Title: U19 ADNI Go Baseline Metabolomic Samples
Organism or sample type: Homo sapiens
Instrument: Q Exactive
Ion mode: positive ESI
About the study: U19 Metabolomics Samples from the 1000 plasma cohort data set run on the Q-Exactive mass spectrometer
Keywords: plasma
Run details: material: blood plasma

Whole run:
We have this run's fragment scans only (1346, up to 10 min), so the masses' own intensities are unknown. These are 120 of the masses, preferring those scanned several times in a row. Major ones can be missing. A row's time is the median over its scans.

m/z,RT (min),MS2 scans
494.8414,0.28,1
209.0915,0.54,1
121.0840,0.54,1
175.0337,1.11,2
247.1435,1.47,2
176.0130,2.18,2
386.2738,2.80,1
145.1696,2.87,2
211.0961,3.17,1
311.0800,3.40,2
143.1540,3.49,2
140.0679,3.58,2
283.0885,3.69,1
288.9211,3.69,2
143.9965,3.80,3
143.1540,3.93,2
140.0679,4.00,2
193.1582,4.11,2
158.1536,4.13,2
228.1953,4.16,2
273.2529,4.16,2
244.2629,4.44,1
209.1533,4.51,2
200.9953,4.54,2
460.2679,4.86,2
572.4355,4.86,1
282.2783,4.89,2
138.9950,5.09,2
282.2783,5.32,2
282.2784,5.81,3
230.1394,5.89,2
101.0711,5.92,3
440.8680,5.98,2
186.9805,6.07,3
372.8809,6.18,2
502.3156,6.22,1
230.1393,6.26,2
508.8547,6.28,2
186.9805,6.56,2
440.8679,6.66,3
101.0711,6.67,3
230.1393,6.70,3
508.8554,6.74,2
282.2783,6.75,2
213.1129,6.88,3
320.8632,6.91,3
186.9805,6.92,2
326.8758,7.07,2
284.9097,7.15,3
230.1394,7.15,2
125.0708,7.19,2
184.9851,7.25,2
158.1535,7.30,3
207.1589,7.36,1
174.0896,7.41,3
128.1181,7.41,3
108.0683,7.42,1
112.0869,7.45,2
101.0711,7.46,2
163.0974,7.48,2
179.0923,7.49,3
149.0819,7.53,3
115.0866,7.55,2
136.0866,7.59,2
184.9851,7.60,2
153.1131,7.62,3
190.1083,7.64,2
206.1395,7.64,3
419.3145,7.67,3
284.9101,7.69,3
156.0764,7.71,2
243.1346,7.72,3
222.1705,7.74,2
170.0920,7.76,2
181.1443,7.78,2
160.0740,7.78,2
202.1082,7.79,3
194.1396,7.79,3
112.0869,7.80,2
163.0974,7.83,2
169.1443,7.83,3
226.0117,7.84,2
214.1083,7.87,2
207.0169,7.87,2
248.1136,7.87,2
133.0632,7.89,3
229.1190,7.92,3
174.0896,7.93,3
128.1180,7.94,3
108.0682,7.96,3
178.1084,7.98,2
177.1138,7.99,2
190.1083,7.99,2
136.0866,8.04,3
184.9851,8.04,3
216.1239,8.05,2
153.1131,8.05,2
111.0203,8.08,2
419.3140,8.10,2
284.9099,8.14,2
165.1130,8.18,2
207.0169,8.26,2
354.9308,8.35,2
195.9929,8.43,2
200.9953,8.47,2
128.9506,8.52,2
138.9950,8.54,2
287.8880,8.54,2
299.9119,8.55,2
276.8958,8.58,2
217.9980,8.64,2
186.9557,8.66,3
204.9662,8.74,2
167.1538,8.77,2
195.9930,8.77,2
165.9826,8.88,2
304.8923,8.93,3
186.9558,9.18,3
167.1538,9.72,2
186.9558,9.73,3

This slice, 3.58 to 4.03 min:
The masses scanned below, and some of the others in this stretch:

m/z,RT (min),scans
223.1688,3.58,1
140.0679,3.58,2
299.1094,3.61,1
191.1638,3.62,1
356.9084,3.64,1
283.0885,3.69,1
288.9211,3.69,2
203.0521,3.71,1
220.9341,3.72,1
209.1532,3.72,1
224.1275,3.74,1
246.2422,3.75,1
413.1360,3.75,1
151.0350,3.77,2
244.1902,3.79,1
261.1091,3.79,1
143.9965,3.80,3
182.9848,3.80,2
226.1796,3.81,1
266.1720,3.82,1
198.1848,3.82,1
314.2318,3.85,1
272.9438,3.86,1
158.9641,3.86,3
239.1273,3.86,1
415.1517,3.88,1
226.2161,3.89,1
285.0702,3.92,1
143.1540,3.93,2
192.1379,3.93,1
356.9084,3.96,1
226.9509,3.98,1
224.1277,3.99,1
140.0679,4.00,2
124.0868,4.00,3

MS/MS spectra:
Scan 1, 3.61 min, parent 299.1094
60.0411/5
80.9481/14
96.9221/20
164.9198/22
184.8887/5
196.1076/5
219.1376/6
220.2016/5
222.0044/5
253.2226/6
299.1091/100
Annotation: The ion is C12H20NaO7+. Another ion of the same compound would help confirm this.

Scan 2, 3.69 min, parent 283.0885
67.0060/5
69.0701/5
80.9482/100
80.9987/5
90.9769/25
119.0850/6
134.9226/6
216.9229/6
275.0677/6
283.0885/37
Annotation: Small ions: 119.0850 C9H11+, 69.0701 C5H9+. Formula: undetermined. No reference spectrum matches.

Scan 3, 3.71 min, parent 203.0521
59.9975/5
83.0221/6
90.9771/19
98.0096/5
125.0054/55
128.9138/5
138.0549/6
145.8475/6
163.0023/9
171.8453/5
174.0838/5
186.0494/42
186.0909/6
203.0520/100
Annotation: Likely Diphenylsulfoxide, [O-][S+](c1ccccc1)c1ccccc1 (C12H10OS, [M+H]+). (p = 0.76). Class: Benzene and substituted derivatives.
Fragment ions: 203.0520 C12H11OS+ precursor | 186.0494 C12H10S+• | 125.0054 C6H5OS+ (piece *[S+]([O-])c1ccccc1)
Ranked candidates for C12H10OS [M+H]+: Diphenylsulfoxide, [O-][S+](c1ccccc1)c1ccccc1, p=0.76 | other, p=0.24

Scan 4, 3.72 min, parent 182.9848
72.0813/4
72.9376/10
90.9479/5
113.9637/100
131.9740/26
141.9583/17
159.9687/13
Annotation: Reads as inorganic or metal-containing ion. (p = 0.80)

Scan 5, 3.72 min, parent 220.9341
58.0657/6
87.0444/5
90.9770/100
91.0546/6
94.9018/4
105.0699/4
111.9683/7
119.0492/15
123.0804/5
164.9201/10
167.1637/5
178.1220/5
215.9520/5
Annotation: Reads as inorganic or metal-containing ion. (p = 0.80)

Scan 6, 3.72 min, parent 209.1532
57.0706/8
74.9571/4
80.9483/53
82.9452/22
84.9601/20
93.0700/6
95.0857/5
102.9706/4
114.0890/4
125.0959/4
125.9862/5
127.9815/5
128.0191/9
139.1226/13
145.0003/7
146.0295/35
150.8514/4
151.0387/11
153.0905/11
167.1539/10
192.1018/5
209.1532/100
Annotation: The ion is C13H21O2+. A better scan would help confirm this. Much of the strong signal is not assigned to this ion.

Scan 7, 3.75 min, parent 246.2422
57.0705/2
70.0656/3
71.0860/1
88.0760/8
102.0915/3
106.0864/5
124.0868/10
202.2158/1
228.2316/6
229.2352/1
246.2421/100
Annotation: The ion is C14H32NO2+. (p = 1.00).
Fragment ions: 246.2421 C14H32NO2+ precursor | 228.2316 C14H30NO+ | 202.2158 C12H28NO+ | 71.0860 C5H11+ | 57.0705 C4H9+

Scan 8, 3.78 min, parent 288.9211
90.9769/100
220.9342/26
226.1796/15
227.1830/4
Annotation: Reads as inorganic or metal-containing ion. A better scan would help confirm this. (p = 0.78)

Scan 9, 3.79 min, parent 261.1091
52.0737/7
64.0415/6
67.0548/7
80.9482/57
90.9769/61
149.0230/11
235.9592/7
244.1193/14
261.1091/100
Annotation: The ion is C13H18NaO4+. Another ion of the same compound would help confirm this. Much of the strong signal is not assigned to this ion.

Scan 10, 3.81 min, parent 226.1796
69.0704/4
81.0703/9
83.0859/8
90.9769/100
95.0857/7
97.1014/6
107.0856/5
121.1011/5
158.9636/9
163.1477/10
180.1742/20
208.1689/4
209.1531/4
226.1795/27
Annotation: Tentative composition C13H24NO2+. Much of the strong signal is not assigned to this ion.

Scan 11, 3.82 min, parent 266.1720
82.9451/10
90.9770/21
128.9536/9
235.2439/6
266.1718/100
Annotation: The ion is C13H25NNaO3+. Another ion of the same compound would help confirm this.

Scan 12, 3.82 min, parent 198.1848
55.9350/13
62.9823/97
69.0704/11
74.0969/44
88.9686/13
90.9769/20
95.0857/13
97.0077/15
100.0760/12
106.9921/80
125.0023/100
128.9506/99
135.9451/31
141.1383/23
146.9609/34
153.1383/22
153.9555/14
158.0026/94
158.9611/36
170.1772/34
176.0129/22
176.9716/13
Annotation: The ion is C12H24NO+. A better scan would help confirm this. Much of the strong signal is not assigned to this ion.

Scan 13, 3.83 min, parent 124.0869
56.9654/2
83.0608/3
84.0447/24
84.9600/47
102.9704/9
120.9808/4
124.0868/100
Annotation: Tentative composition C6H10N3+. The call may need more than this one scan.

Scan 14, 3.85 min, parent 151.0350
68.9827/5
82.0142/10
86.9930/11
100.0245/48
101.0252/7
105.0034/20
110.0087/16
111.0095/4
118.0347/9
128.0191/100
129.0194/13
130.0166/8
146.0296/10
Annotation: Likely magnesium adduct ion: MgC5H7N2O2+. (p = 0.79)

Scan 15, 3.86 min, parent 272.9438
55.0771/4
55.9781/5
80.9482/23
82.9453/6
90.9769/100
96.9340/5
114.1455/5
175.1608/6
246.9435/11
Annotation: Reads as inorganic or metal-containing ion. (p = 0.80)

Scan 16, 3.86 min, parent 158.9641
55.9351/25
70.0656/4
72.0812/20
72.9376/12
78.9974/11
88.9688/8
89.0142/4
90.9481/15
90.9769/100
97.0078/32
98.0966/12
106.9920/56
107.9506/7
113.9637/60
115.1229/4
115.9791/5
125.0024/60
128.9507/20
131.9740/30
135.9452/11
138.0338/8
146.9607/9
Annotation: Reads as salt cluster ion. A better scan would help confirm this. (p = 0.78)

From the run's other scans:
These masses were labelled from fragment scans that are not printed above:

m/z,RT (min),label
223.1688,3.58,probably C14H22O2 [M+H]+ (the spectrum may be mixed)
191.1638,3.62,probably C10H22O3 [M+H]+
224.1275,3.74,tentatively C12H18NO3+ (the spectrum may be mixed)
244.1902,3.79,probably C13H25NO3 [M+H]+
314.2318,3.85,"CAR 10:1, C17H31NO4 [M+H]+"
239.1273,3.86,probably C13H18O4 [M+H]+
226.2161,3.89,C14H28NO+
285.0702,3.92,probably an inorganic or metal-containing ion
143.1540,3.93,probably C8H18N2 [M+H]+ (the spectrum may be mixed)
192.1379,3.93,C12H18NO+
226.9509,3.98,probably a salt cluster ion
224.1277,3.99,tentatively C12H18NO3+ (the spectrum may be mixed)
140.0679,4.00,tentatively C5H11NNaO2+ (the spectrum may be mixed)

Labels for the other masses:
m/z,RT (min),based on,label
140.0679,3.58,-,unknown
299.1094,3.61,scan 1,probably C12H20NaO7+
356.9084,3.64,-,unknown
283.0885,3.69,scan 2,unknown
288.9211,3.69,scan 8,probably an inorganic or metal-containing ion
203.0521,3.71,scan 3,"likely Diphenylsulfoxide, C12H10OS [M+H]+, usually a lab contaminant"
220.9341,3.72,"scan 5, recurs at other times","probably an inorganic or metal-containing ion (perhaps background, or a peak's tail)"
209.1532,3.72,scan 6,probably C13H21O2+ (the spectrum may be mixed)
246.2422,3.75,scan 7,C14H32NO2+
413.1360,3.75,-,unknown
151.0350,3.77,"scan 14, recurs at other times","probably a magnesium adduct ion (perhaps background, or a peak's tail)"
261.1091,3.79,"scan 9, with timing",probably [M+Na]+ of the molecule that gives 239.1273 (C13H18O4)
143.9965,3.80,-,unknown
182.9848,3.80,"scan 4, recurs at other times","probably an inorganic or metal-containing ion (perhaps background, or a peak's tail)"
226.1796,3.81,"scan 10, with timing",probably [M+H-H2O]+ of the molecule that gives 244.1902 (C13H25NO3)
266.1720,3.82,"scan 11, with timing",probably [M+Na]+ of the molecule that gives 244.1902 (C13H25NO3)
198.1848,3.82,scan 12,probably C12H24NO+ (the spectrum may be mixed)
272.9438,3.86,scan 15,probably an inorganic or metal-containing ion
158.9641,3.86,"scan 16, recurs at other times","probably a salt cluster ion (perhaps background, or a peak's tail)"
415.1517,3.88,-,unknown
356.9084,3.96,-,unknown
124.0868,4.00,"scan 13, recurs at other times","tentatively C6H10N3+ (perhaps background, or a peak's tail)"

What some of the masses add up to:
- At 3.79 min, 3 masses probably come from one molecule, C13H25NO3: 244.1902 [M+H]+, 266.1720 [M+Na]+ and 226.1796 [M+H-H2O]+.
- At 3.86 min, 2 masses probably come from one molecule, C13H18O4: 239.1273 [M+H]+ and 261.1091 [M+Na]+.